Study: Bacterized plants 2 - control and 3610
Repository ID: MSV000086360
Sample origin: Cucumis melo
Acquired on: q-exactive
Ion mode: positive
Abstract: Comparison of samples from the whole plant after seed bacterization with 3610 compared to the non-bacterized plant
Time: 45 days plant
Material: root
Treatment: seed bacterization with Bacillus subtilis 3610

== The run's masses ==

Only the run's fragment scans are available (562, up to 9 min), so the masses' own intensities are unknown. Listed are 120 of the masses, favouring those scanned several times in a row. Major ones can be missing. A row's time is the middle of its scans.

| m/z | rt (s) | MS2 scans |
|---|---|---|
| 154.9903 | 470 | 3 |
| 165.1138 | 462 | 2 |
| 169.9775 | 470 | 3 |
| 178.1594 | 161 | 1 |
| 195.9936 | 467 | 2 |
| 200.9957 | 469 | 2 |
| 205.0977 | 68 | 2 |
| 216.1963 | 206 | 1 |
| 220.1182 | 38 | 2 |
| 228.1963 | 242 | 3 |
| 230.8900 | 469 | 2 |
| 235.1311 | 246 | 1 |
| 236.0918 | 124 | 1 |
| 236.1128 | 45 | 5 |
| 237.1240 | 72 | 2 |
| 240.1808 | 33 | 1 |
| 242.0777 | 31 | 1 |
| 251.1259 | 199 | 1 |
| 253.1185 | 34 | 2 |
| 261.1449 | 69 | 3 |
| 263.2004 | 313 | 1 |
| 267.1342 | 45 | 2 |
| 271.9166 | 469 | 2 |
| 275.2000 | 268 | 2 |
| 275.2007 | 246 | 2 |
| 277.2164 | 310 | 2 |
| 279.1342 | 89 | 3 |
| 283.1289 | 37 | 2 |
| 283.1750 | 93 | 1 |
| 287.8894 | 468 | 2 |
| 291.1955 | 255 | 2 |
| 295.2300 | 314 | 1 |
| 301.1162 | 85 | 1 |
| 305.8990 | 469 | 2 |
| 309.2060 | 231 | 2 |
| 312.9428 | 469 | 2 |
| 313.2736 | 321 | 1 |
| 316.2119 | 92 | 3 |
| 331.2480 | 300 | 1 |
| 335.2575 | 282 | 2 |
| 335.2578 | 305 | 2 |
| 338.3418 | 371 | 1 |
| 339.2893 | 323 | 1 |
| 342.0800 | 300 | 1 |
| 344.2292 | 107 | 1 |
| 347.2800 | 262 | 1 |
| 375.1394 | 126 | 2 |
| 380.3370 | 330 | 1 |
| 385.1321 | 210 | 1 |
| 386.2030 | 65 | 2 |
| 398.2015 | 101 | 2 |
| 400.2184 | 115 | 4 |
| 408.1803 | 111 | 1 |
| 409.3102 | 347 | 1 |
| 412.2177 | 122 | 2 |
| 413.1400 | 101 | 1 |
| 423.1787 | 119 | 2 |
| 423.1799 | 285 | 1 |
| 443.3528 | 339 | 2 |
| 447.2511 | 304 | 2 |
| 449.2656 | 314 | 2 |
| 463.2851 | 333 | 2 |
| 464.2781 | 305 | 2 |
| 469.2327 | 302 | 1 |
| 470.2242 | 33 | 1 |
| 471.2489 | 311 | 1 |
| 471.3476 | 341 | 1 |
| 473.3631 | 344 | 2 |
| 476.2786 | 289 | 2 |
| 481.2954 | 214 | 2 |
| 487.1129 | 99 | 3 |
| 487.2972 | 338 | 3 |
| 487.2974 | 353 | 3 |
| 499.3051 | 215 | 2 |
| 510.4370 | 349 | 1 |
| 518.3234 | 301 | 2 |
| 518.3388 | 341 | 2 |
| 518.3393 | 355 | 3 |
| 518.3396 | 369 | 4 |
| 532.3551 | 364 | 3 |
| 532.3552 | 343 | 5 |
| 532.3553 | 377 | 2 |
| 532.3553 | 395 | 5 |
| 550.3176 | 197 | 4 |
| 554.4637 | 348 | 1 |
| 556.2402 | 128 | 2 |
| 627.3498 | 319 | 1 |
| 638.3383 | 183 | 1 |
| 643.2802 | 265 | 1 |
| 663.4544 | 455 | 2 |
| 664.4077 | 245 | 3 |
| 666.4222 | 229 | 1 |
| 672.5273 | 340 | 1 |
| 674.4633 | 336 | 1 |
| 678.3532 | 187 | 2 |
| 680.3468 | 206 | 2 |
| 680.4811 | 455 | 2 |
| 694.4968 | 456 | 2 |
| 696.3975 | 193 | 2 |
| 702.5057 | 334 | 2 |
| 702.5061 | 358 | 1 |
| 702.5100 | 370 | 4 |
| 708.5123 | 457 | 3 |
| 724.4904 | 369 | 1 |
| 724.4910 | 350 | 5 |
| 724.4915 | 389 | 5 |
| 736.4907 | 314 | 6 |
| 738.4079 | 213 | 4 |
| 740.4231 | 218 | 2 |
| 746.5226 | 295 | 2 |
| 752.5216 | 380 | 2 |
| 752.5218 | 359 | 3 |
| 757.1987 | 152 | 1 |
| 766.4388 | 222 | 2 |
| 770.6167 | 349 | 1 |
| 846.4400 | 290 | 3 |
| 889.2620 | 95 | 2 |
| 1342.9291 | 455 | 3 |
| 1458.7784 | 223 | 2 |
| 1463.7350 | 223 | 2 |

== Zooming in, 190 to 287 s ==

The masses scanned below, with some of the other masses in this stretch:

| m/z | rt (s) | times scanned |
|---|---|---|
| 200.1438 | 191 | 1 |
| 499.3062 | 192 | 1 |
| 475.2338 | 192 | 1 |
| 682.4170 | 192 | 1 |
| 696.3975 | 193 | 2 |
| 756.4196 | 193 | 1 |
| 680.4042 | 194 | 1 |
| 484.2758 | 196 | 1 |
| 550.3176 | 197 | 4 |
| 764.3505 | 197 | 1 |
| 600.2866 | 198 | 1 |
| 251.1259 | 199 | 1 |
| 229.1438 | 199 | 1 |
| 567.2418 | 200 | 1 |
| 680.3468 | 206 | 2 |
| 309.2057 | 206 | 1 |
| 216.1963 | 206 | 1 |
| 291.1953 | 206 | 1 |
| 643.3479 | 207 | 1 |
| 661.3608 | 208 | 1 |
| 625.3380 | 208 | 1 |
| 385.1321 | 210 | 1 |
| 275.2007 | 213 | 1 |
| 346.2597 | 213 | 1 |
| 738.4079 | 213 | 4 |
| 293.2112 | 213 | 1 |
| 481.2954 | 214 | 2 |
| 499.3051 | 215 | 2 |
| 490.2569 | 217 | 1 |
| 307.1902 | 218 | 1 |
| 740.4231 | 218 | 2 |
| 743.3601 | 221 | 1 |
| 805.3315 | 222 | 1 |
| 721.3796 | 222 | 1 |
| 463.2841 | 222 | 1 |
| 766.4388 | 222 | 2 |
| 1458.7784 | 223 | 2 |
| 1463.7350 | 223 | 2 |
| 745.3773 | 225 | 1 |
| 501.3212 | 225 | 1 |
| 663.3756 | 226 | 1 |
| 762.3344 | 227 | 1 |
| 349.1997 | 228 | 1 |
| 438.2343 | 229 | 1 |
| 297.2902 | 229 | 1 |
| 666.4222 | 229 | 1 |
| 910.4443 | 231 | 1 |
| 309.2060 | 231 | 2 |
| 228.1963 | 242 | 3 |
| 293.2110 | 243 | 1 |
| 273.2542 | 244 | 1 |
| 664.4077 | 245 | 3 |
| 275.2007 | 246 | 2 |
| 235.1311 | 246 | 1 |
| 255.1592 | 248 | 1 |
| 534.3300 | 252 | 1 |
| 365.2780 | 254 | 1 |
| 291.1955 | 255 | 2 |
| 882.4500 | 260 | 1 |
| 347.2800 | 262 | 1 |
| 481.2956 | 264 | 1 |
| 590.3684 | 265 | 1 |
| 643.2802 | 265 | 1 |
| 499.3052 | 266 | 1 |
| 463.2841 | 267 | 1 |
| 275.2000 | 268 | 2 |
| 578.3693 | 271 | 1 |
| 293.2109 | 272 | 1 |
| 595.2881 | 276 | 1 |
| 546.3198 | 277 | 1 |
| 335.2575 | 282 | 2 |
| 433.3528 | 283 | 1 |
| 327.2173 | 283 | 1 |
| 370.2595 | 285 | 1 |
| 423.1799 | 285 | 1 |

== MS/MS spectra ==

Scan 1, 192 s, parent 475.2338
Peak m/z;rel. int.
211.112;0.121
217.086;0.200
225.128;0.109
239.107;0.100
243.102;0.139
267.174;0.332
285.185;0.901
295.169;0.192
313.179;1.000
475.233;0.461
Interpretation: Composition C26H35O8+; not identified further. Confidence 0.92.
Fragment ions: m/z 475.233 precursor; m/z 313.179 C20H25O3+; m/z 295.169 C20H23O2+; m/z 285.185 C19H25O2+; m/z 267.174 C19H23O+; m/z 243.102 C15H15O3+; m/z 239.107 C16H15O2+; m/z 225.128 C16H17O+; m/z 217.086 C13H13O3+; m/z 211.112 C15H15O+

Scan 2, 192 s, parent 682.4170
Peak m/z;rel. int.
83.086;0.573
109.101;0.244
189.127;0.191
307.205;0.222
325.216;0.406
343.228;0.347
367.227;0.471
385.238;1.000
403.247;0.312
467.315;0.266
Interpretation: Likely formula C36H56O11 ([M+NH4]+, ion C36H60NO11+). Confidence 0.99. Class: Steroids and steroid derivatives.
Fragment ions: m/z 403.247 C24H35O5+; m/z 385.238 C24H33O4+; m/z 367.227 C24H31O3+; m/z 343.228 C22H31O3+; m/z 325.216 C22H29O2+; m/z 307.205 C22H27O+; m/z 189.127 C13H17O+; m/z 109.101 C8H13+; m/z 83.086 C6H11+

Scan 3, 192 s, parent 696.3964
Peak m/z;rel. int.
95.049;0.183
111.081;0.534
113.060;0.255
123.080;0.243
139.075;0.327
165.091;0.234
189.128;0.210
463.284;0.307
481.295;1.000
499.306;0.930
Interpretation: C36H54O12, [M+NH4]+: arvenin III or an isomer (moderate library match). CC(C)(O)C=CC(=O)C(C)(O)C1C(O)CC2(C)C3CC=C4C(CC(OC5OC(CO)C(O)C(O)C5O)C(=O)C4(C)C)C3(C)C(=O)CC12C. Class: Lipids and lipid-like molecules > Steroids and steroid derivatives.
Fragment ions: m/z 499.306 C30H43O6+; m/z 189.128 C13H17O+; m/z 139.075 C8H11O2+; m/z 123.080 C8H11O+; m/z 113.060 C6H9O2+; m/z 111.081 C7H11O+; m/z 95.049 C6H7O+

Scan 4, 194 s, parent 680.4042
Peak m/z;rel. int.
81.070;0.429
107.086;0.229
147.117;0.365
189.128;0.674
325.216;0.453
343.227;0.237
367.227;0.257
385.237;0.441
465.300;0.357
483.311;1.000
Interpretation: Likely formula C36H54O11 ([M+NH4]+, ion C36H58NO11+). Confidence 0.92. Class: Steroids and steroid derivatives.
Fragment ions: m/z 483.311 C30H43O5+; m/z 385.237 C24H33O4+; m/z 367.227 C24H31O3+; m/z 343.227 C22H31O3+; m/z 325.216 C22H29O2+; m/z 189.128 C13H17O+; m/z 147.117 C11H15+; m/z 107.086 C8H11+; m/z 81.070 C6H9+

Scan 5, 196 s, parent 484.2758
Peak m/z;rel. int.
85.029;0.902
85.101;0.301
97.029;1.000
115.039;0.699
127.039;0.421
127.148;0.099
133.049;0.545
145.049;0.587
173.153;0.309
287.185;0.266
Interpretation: Likely formula C21H38O11 ([M+NH4]+, ion C21H42NO11+). Confidence 0.99. Class: Fatty Acyls.
Fragment ions: m/z 287.185 C15H27O5+; m/z 173.153 C10H21O2+; m/z 145.049 C6H9O4+; m/z 133.049 C5H9O4+; m/z 127.148 C9H19+; m/z 127.039 C6H7O3+; m/z 115.039 C5H7O3+; m/z 97.029 C5H5O2+; m/z 85.101 C6H13+; m/z 85.029 C4H5O2+

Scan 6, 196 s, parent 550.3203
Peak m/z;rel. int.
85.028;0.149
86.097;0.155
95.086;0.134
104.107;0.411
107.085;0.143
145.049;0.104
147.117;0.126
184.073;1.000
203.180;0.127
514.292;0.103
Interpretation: By mass alone: 147.117 C11H15+, 107.085 C8H11+, 104.107 C5H14NO+, 95.086 C7H11+, 86.097 C5H12N+, 85.028 C4H5O2+. Commonly read as 104.107 (choline), though other structures fit. Candidate ion formulas, none certain: C30H48NO6S+, score 0.11. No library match.

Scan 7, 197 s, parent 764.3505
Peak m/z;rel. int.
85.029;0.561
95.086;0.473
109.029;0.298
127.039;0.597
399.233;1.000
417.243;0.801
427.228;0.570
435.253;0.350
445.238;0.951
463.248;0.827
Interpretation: By mass alone: 109.029 C6H5O2+, 95.086 C7H11+, 85.029 C4H5O2+. No confident formula. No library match.

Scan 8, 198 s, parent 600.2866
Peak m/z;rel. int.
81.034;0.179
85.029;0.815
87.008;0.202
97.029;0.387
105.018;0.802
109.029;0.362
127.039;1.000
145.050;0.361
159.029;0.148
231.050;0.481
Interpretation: Likely formula C25H42O15 ([M+NH4]+, ion C25H46NO15+). Confidence 0.99.
Fragment ions: m/z 231.050 C9H11O7+; m/z 159.029 C6H7O5+; m/z 145.050 C6H9O4+; m/z 127.039 C6H7O3+; m/z 109.029 C6H5O2+; m/z 105.018 C3H5O4+; m/z 97.029 C5H5O2+; m/z 87.008 C3H3O3+; m/z 85.029 C4H5O2+; m/z 81.034 C5H5O+

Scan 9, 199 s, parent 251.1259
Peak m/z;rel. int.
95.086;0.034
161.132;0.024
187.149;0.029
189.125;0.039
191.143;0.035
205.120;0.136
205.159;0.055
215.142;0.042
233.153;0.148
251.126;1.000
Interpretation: Likely formula C12H20O4 ([M+Na]+, ion C12H20NaO4+).

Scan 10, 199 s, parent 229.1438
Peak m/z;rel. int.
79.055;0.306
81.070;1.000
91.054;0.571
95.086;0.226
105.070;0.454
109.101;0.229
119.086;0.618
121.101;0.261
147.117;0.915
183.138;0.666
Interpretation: Comes out with scan 9, and together they fit one molecule, C12H20O4, as [M+Na]+ there and [M+H]+ here. Probably FA 12:2;O2, C12H20O4, as [M+H]+. Confidence 0.79.
Fragment ions: m/z 183.138 C11H19O2+ loss of CH2O2; m/z 147.117 C11H15+; m/z 121.101 C9H13+; m/z 119.086 C9H11+; m/z 109.101 C8H13+; m/z 105.070 C8H9+; m/z 95.086 C7H11+; m/z 91.054 C7H7+; m/z 81.070 C6H9+; m/z 79.055 C6H7+

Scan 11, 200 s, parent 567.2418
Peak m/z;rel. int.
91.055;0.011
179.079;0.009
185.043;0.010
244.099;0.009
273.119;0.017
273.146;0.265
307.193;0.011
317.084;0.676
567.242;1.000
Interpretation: Composition C26H40NaO12+; not identified further. Confidence 0.99.
Fragment ions: m/z 567.242 precursor; m/z 317.084 C11H18NaO9+; m/z 273.146 C15H22NaO3+

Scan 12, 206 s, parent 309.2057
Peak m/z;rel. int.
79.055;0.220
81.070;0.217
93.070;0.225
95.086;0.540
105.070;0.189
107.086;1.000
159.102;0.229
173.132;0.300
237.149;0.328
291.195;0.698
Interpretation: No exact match. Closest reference: FA 18:2;O3 ([M+H-2H2O]+ 293.2111), shifted by +15.9949 (+O). That gives C18H29O4+. The formula is firmer than the structure.
Fragment ions: m/z 291.195 C18H27O3+ loss of H2O; m/z 173.132 C13H17+; m/z 107.086 C8H11+; m/z 105.070 C8H9+; m/z 95.086 C7H11+; m/z 93.070 C7H9+; m/z 81.070 C6H9+; m/z 79.055 C6H7+

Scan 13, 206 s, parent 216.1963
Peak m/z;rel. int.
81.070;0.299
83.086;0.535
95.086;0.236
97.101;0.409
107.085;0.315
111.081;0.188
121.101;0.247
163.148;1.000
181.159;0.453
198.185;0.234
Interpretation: Composition C12H26NO2+; not identified further. Confidence 1.00.
Fragment ions: m/z 198.185 C12H24NO+ loss of H2O; m/z 181.159 C12H21O+ loss of H2O + NH3; m/z 163.148 C12H19+ loss of 2 H2O + NH3; m/z 121.101 C9H13+; m/z 111.081 C7H11O+; m/z 107.085 C8H11+; m/z 97.101 C7H13+; m/z 95.086 C7H11+; m/z 83.086 C6H11+; m/z 81.070 C6H9+

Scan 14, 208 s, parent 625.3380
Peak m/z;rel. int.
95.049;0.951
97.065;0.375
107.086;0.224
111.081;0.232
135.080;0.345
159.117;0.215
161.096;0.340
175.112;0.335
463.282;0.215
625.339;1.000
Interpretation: Composition C36H49O9+; not identified further. Confidence 0.91.
Fragment ions: m/z 625.339 precursor; m/z 463.282 C30H39O4+; m/z 175.112 C12H15O+; m/z 161.096 C11H13O+; m/z 159.117 C12H15+; m/z 135.080 C9H11O+; m/z 111.081 C7H11O+; m/z 107.086 C8H11+; m/z 97.065 C6H9O+; m/z 95.049 C6H7O+

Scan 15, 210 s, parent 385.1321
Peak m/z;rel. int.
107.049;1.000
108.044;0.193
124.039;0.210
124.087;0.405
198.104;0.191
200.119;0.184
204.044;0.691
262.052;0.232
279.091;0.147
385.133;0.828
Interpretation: Likely formula C19H20N4O3S ([M+H]+, ion C19H21N4O3S+). Confidence 0.94. Class: Benzene and substituted derivatives.
Fragment ions: m/z 385.133 precursor; m/z 279.091 C12H15N4O2S+; m/z 198.104 C14H14O+•; m/z 124.087 C6H10N3+; m/z 124.039 C6H6NO2+; m/z 108.044 C6H6NO+; m/z 107.049 C7H7O+
Structure candidates for C19H20N4O3S [M+H]+, most likely first: Cc1cc(C)nc(NS(=O)(=O)c2ccc(NCc3ccccc3O)cc2)n1 (0.39); Cc1cc(C)nc(NS(=O)(=O)c2ccc(NCc3ccc(O)cc3)cc2)n1 (in silico) (0.05); none of these (0.56)

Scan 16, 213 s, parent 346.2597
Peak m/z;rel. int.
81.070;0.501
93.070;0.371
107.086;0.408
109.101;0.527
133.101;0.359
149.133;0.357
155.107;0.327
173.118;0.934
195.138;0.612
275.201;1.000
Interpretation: Likely formula C18H32O5 ([M+NH4]+, ion C18H36NO5+). Confidence 0.99. Class: Fatty Acyls.
Fragment ions: m/z 275.201 C18H27O2+; m/z 173.118 C9H17O3+; m/z 155.107 C9H15O2+; m/z 149.133 C11H17+; m/z 133.101 C10H13+; m/z 109.101 C8H13+; m/z 107.086 C8H11+; m/z 93.070 C7H9+; m/z 81.070 C6H9+

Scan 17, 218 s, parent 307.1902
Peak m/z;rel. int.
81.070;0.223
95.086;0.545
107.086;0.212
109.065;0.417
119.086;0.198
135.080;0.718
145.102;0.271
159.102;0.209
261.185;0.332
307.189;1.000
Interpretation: Composition C18H27O4+; not identified further. Confidence 0.99.
Fragment ions: m/z 307.189 precursor; m/z 261.185 C17H25O2+ loss of CH2O2; m/z 159.102 C8H15O3+; m/z 145.102 C11H13+; m/z 135.080 C9H11O+; m/z 119.086 C9H11+; m/z 109.065 C7H9O+; m/z 107.086 C8H11+; m/z 95.086 C7H11+; m/z 81.070 C6H9+

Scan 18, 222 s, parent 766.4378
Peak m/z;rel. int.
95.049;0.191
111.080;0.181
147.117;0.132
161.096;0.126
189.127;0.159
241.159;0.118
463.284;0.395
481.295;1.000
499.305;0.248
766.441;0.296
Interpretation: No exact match. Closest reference: Cucurbitacin B 2-O-beta-D-glucoside, CC(=O)OC(C)(C)C=CC(=O)C(C)(O)C1C(O)CC2(C)C3CC=C4C(CC(OC5OC(CO)C(O)C(O)C5O)C(=O)C4(C)C)C3(C)C(=O)CC12C ([M+NH4]+ 738.4059), shifted by +28.0313 (+C2H4). So [M+NH4]+ of C40H60O13. The link is tentative.
Fragment ions: m/z 766.441 precursor; m/z 499.305 C30H43O6+; m/z 481.295 C30H41O5+; m/z 241.159 C17H21O+; m/z 189.127 C13H17O+; m/z 161.096 C11H13O+; m/z 147.117 C11H15+; m/z 111.080 C7H11O+; m/z 95.049 C6H7O+

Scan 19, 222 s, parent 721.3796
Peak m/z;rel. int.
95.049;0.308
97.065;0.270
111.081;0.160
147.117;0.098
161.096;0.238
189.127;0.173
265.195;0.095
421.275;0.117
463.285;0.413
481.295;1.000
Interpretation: [M+H]+ of Cucurbitacin B 2-O-beta-D-glucoside (C38H56O13); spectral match. CC(=O)OC(C)(C)C=CC(=O)C(C)(O)C1C(O)CC2(C)C3CC=C4C(CC(OC5OC(CO)C(O)C(O)C5O)C(=O)C4(C)C)C3(C)C(=O)CC12C Regioisomers cannot be ruled out by MS2. Compound class: Lipids and lipid-like molecules / Steroids and steroid derivatives.
Fragment ions: m/z 481.295 C30H41O5+; m/z 463.285 C30H39O4+; m/z 421.275 C28H37O3+; m/z 265.195 C20H25+; m/z 189.127 C13H17O+; m/z 161.096 C11H13O+; m/z 147.117 C11H15+; m/z 111.081 C7H11O+; m/z 97.065 C6H9O+; m/z 95.049 C6H7O+

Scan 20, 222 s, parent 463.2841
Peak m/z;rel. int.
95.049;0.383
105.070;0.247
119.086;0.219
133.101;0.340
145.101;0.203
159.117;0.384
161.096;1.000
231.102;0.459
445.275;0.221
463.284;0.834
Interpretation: Composition C30H39O4+; not identified further. Confidence 0.90.
Fragment ions: m/z 463.284 precursor; m/z 445.275 C30H37O3+ loss of H2O; m/z 231.102 C14H15O3+; m/z 161.096 C11H13O+; m/z 159.117 C12H15+; m/z 145.101 C11H13+; m/z 133.101 C10H13+; m/z 119.086 C9H11+; m/z 105.070 C8H9+; m/z 95.049 C6H7O+

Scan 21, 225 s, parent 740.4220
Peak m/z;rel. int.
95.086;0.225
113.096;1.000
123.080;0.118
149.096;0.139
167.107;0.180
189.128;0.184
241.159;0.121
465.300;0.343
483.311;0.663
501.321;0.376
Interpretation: Likely formula C38H58O13 ([M+NH4]+, ion C38H62NO13+). Confidence 0.99. Class: Steroids and steroid derivatives.
Fragment ions: m/z 501.321 C30H45O6+; m/z 483.311 C30H43O5+; m/z 241.159 C17H21O+; m/z 189.128 C13H17O+; m/z 167.107 C10H15O2+; m/z 149.096 C10H13O+; m/z 123.080 C8H11O+; m/z 113.096 C7H13O+; m/z 95.086 C7H11+
Structure candidates for C38H58O13 [M+NH4]+, most likely first: Arvenin II, CC(=O)OC(C)(C)CCC(=O)C(C)(O)C1C(O)CC2(C)C3CC=C4C(CC(OC5OC(CO)C(O)C(O)C5O)C(=O)C4(C)C)C3(C)C(=O)CC12C (0.26); none of these (0.74)

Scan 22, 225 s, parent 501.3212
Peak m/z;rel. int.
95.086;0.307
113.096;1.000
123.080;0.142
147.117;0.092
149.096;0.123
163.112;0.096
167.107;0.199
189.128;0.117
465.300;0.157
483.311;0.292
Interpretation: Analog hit: Cucurbitacin IIb | CC(C)(O)CCC(=O)C(C)(O)C1C(O)CC2(C)C3CC=C4C(CC(O)C(O)C4(C)C)C3(C)C(=O)CC12C | [M+H-H2O]+ | delta -2.0157 | -H2. Ion formula C30H45O6+. The scaffold is a hypothesis.
Fragment ions: m/z 483.311 C30H43O5+ loss of H2O; m/z 465.300 C30H41O4+ loss of 2 H2O; m/z 189.128 C13H17O+; m/z 167.107 C10H15O2+; m/z 163.112 C11H15O+; m/z 149.096 C10H13O+; m/z 123.080 C8H11O+; m/z 113.096 C7H13O+; m/z 95.086 C7H11+

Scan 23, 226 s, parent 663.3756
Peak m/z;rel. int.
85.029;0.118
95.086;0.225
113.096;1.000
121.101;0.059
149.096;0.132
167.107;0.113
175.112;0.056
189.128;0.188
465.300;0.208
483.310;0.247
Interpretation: Composition C36H55O11+; not identified further. Confidence 0.99. Class: Steroids and steroid derivatives.
Fragment ions: m/z 483.310 C30H43O5+; m/z 465.300 C30H41O4+; m/z 189.128 C13H17O+; m/z 175.112 C12H15O+; m/z 167.107 C10H15O2+; m/z 149.096 C10H13O+; m/z 121.101 C9H13+; m/z 113.096 C7H13O+; m/z 95.086 C7H11+; m/z 85.029 C4H5O2+

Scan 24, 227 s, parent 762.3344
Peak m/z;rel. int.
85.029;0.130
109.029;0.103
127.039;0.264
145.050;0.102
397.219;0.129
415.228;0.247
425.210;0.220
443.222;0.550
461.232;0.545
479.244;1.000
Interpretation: By mass alone: 109.029 C6H5O2+, 85.029 C4H5O2+. No confident formula. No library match.

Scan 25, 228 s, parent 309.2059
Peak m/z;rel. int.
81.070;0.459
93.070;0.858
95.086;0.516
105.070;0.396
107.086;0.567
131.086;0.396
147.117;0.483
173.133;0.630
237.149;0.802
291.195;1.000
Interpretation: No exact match. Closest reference: FA 18:2;O3 ([M+H-2H2O]+ 293.2111), shifted by +15.9949 (+O). Ion formula C18H29O4+. The formula is firmer than the structure.
Fragment ions: m/z 291.195 C18H27O3+ loss of H2O; m/z 173.133 C13H17+; m/z 147.117 C11H15+; m/z 131.086 C10H11+; m/z 107.086 C8H11+; m/z 105.070 C8H9+; m/z 95.086 C7H11+; m/z 93.070 C7H9+; m/z 81.070 C6H9+

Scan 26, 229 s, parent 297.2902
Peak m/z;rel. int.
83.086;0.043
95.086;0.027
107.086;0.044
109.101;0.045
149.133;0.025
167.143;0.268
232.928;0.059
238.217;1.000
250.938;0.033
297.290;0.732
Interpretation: Composition C18H37N2O+; not identified further. Confidence 1.00.
Fragment ions: m/z 297.290 precursor; m/z 238.217 C15H28NO+ loss of C3H9N; m/z 167.143 C11H19O+; m/z 109.101 C8H13+; m/z 107.086 C8H11+; m/z 83.086 C6H11+

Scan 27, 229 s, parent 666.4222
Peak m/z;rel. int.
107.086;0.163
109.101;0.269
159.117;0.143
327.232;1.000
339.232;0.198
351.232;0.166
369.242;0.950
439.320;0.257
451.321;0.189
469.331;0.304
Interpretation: Likely formula C36H56O10 ([M+NH4]+, ion C36H60NO10+). Confidence 0.92.
Fragment ions: m/z 469.331 C30H45O4+; m/z 439.320 C29H43O3+; m/z 369.242 C24H33O3+; m/z 351.232 C24H31O2+; m/z 339.232 C23H31O2+; m/z 327.232 C22H31O2+; m/z 159.117 C12H15+; m/z 109.101 C8H13+; m/z 107.086 C8H11+

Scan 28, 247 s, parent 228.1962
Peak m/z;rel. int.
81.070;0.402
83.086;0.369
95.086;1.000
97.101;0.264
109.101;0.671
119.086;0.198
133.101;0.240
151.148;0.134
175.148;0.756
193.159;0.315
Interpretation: Composition C13H26NO2+; not identified further. Confidence 1.00. Class: Fatty Acyls.
Fragment ions: m/z 193.159 C13H21O+ loss of H2O + NH3; m/z 175.148 C13H19+ loss of 2 H2O + NH3; m/z 151.148 C11H19+ loss of C2H7NO2; m/z 133.101 C10H13+; m/z 119.086 C9H11+; m/z 109.101 C8H13+; m/z 97.101 C7H13+; m/z 95.086 C7H11+; m/z 83.086 C6H11+; m/z 81.070 C6H9+

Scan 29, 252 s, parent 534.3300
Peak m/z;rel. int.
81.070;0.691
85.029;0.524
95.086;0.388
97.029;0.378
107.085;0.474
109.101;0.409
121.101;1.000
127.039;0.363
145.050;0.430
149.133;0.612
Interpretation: Likely formula C26H44O10 ([M+NH4]+, ion C26H48NO10+). Confidence 1.00. Class: Prenol lipids.
Fragment ions: m/z 149.133 C11H17+; m/z 145.050 C6H9O4+; m/z 127.039 C6H7O3+; m/z 121.101 C9H13+; m/z 109.101 C8H13+; m/z 107.085 C8H11+; m/z 97.029 C5H5O2+; m/z 95.086 C7H11+; m/z 85.029 C4H5O2+; m/z 81.070 C6H9+
Structure candidates for C26H44O10 [M+NH4]+, most likely first: CC1CCC(C(C)(C)OC2OC(COC3OCC(O)C(O)C3O)C(O)C(O)C2O)CC2=C1CCC2C (0.08); C=CC(C)(CCC=C(C)CCC=C(C)C)OC1OC(COC2OCC(O)C(O)C2O)C(O)C(O)C1O (in silico) (0.04); none of these (0.88)

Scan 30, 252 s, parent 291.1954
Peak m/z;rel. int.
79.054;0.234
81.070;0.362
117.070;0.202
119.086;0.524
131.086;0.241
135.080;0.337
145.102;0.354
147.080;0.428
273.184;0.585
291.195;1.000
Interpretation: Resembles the [M+H-2H2O]+ spectrum of FA 18:2;O3 (m/z 293.2111); the precursor differs by -H2. That gives C18H27O3+. The link is tentative.
Fragment ions: m/z 291.195 precursor; m/z 273.184 C18H25O2+ loss of H2O; m/z 147.080 C10H11O+; m/z 145.102 C11H13+; m/z 135.080 C9H11O+; m/z 131.086 C10H11+; m/z 119.086 C9H11+; m/z 117.070 C9H9+; m/z 81.070 C6H9+; m/z 79.054 C6H7+

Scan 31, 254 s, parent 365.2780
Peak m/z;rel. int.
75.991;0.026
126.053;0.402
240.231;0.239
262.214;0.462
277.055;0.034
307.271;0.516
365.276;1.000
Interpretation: Lauramidopropyl betaine, CCCCCCCCCCCC(=O)NCCC[N+](C)(C)CC(=O)[O-] or a close isomer (C19H38N2O3, [M+Na]+). Confidence 0.94. Class: Carboxylic acids and derivatives.
Fragment ions: m/z 365.276 precursor; m/z 307.271 C17H36N2NaO+ loss of C2H2O2; m/z 262.214 C15H29NNaO+; m/z 240.231 C15H30NO+; m/z 126.053 C4H9NNaO2+

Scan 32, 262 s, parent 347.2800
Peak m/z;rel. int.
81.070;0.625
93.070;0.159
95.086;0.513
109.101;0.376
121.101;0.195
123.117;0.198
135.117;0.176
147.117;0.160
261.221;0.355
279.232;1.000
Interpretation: Likely formula C19H38O5 ([M+H]+, ion C19H39O5+). Confidence 1.00. Class: Fatty Acyls.
Fragment ions: m/z 279.232 C18H31O2+; m/z 261.221 C18H29O+; m/z 147.117 C11H15+; m/z 135.117 C10H15+; m/z 123.117 C9H15+; m/z 121.101 C9H13+; m/z 109.101 C8H13+; m/z 95.086 C7H11+; m/z 93.070 C7H9+; m/z 81.070 C6H9+
Structure candidates for C19H38O5 [M+H]+, most likely first: methyl 9,10,18-trihydroxyoctadecanoate, COC(=O)CCCCCCCC(O)C(O)CCCCCCCCO (0.04); 9,18-dihydroxy-10-methoxyoctadecanoic acid, COC(CCCCCCCCO)C(O)CCCCCCCC(=O)O (0.04); 10,18-dihydroxy-9-methoxyoctadecanoic acid, COC(CCCCCCCC(=O)O)C(O)CCCCCCCCO (0.04); none of these (0.88)

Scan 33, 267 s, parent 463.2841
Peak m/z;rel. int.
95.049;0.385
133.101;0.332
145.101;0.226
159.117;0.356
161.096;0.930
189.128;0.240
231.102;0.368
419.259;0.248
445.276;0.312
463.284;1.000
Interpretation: Composition C30H39O4+; not identified further. Confidence 0.90.
Fragment ions: m/z 463.284 precursor; m/z 419.259 C28H35O3+ loss of C2H4O; m/z 231.102 C14H15O3+; m/z 189.128 C13H17O+; m/z 161.096 C11H13O+; m/z 159.117 C12H15+; m/z 145.101 C11H13+; m/z 133.101 C10H13+; m/z 95.049 C6H7O+

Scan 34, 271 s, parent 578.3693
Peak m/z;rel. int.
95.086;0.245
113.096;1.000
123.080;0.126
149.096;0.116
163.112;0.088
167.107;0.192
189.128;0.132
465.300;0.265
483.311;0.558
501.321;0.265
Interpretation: [M+NH4]+ of C32H48O8. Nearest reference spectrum Dihydrocucurbitacin b, CC(=O)OC(C)(C)CCC(=O)C(C)(O)C1C(O)CC2(C)C3CC=C4C(CC(O)C(=O)C4(C)C)C3(C)C(=O)CC12C; the fit is partial, so an isomer is as likely. Compound class: Lipids and lipid-like molecules / Steroids and steroid derivatives.
Fragment ions: m/z 501.321 C30H45O6+ loss of C2H7NO2; m/z 483.311 C30H43O5+; m/z 465.300 C30H41O4+; m/z 189.128 C13H17O+; m/z 167.107 C10H15O2+; m/z 163.112 C11H15O+; m/z 149.096 C10H13O+; m/z 123.080 C8H11O+; m/z 113.096 C7H13O+; m/z 95.086 C7H11+

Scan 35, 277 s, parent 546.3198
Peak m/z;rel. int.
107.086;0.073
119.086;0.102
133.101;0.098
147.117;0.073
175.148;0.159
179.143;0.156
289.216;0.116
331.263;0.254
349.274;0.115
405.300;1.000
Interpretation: Composition C27H49NO8P+; not identified further. Confidence 0.99. Class: Glycerophospholipids.
Fragment ions: m/z 405.300 C25H41O4+; m/z 349.274 C22H37O3+; m/z 331.263 C22H35O2+; m/z 289.216 C19H29O2+; m/z 179.143 C12H19O+; m/z 175.148 C13H19+; m/z 147.117 C11H15+; m/z 133.101 C10H13+; m/z 119.086 C9H11+; m/z 107.086 C8H11+

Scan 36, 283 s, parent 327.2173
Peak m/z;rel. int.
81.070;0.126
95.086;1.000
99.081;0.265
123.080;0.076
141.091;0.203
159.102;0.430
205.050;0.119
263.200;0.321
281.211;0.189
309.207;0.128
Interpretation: Composition C18H31O5+; not identified further. Confidence 0.91.
Fragment ions: m/z 309.207 C18H29O4+ loss of H2O; m/z 281.211 C17H29O3+ loss of CH2O2; m/z 263.200 C17H27O2+ loss of CH2O2 + H2O; m/z 159.102 C8H15O3+; m/z 141.091 C8H13O2+; m/z 123.080 C8H11O+; m/z 99.081 C6H11O+; m/z 95.086 C7H11+; m/z 81.070 C6H9+

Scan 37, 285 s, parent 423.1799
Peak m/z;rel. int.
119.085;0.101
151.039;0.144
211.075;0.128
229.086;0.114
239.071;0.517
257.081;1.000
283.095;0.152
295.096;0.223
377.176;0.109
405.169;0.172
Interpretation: Composition C25H27O6+; not identified further. Confidence 0.92.
Fragment ions: m/z 405.169 C25H25O5+ loss of H2O; m/z 377.176 C24H25O4+ loss of CH2O2; m/z 295.096 C18H15O4+; m/z 283.095 C17H15O4+; m/z 257.081 C15H13O4+; m/z 239.071 C15H11O3+; m/z 229.086 C14H13O3+; m/z 211.075 C14H11O2+; m/z 151.039 C8H7O3+; m/z 119.085 C9H11+

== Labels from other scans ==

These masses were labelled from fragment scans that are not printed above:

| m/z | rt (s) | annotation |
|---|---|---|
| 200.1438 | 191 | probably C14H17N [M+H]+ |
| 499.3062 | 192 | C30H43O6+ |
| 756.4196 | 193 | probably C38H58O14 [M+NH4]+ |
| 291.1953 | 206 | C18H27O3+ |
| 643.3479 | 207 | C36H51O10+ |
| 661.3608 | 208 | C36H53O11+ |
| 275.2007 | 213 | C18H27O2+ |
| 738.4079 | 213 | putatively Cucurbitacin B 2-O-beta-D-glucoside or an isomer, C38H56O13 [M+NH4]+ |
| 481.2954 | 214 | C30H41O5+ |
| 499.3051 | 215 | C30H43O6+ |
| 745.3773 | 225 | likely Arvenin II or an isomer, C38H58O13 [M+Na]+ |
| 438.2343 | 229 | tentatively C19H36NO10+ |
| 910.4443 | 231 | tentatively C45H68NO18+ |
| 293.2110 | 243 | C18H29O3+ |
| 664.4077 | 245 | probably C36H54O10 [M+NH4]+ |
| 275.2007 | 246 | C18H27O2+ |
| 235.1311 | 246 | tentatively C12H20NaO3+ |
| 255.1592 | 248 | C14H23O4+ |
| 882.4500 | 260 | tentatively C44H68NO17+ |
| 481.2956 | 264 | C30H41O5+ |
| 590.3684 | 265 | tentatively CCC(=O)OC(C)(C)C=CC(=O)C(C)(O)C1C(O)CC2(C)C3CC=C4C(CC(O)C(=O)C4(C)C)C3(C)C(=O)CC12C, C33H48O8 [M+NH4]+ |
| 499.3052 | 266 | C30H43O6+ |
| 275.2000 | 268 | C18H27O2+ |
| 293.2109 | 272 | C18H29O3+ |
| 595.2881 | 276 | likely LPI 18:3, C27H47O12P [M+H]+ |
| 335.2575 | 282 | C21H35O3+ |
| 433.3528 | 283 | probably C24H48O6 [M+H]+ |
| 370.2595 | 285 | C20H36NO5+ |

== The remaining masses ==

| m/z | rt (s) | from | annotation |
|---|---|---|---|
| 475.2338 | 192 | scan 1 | C26H35O8+ |
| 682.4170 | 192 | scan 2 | probably C36H56O11 [M+NH4]+ |
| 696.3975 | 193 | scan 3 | tentatively arvenin III or an isomer, C36H54O12 [M+NH4]+ |
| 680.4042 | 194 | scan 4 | probably C36H54O11 [M+NH4]+ |
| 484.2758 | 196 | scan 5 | probably C21H38O11 [M+NH4]+ |
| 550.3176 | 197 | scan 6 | no label |
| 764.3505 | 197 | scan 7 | no label |
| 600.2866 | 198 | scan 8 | probably C25H42O15 [M+NH4]+ |
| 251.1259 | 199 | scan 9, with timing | probably [M+Na]+ of the molecule that gives 229.1438 (likely FA 12:2;O2) |
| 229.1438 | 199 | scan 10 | likely FA 12:2;O2, C12H20O4 [M+H]+ |
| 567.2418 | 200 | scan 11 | C26H40NaO12+ |
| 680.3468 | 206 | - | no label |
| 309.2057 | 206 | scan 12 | C18H29O4+ |
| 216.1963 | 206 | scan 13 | C12H26NO2+ |
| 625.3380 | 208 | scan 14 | C36H49O9+ |
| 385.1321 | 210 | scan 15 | probably C19H20N4O3S [M+H]+ |
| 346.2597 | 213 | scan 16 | probably C18H32O5 [M+NH4]+ |
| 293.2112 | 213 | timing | probably [M+H-2H2O]+ of the molecule that gives 346.2597 (C18H32O5) |
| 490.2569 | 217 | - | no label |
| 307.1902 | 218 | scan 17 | C18H27O4+ |
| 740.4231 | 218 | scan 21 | probably C38H58O13 [M+NH4]+ |
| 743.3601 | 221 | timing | probably [M+Na]+ of the molecule that gives 721.3796 (putatively Cucurbitacin B 2-O-beta-D-glucoside or an isomer) |
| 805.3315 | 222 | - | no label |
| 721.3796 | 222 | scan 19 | putatively Cucurbitacin B 2-O-beta-D-glucoside or an isomer, C38H56O13 [M+H]+ |
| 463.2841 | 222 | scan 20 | C30H39O4+ |
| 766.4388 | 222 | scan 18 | probably C40H60O13 [M+NH4]+ |
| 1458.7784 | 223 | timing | probably [2M+NH4]+ of the molecule that gives 721.3796 (putatively Cucurbitacin B 2-O-beta-D-glucoside or an isomer) |
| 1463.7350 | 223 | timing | probably [2M+Na]+ of the molecule that gives 721.3796 (putatively Cucurbitacin B 2-O-beta-D-glucoside or an isomer) |
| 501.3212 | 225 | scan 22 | C30H45O6+ |
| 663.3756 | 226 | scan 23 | C36H55O11+ |
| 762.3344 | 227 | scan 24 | no label |
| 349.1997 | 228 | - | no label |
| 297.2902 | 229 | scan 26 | C18H37N2O+ |
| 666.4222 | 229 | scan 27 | probably C36H56O10 [M+NH4]+ |
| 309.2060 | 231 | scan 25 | C18H29O4+ |
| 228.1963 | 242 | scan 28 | C13H26NO2+ |
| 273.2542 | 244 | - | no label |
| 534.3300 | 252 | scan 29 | probably C26H44O10 [M+NH4]+ |
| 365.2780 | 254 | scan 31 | Lauramidopropyl betaine or an isomer, C19H38N2O3 [M+Na]+, usually a lab contaminant |
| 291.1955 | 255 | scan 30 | C18H27O3+ |
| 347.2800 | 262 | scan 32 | probably C19H38O5 [M+H]+ |
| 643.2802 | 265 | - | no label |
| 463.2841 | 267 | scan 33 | C30H39O4+ |
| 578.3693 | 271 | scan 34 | tentatively Dihydrocucurbitacin b or an isomer, C32H48O8 [M+NH4]+ |
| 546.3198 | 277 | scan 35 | C27H49NO8P+ |
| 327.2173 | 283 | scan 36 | C18H31O5+ |
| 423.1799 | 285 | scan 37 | C25H27O6+ |

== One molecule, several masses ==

- At 199 s, 2 masses probably come from one molecule, likely FA 12:2;O2 (C12H20O4): 229.1438 [M+H]+ and 251.1259 [M+Na]+.
- At 213 s, 2 masses probably come from one molecule, C18H32O5: 346.2597 [M+NH4]+ and 293.2112 [M+H-2H2O]+.
- At 222 s, 4 masses probably come from one molecule, putatively Cucurbitacin B 2-O-beta-D-glucoside or an isomer (C38H56O13): 721.3796 [M+H]+, 743.3601 [M+Na]+, 1463.7350 [2M+Na]+ and 1458.7784 [2M+NH4]+.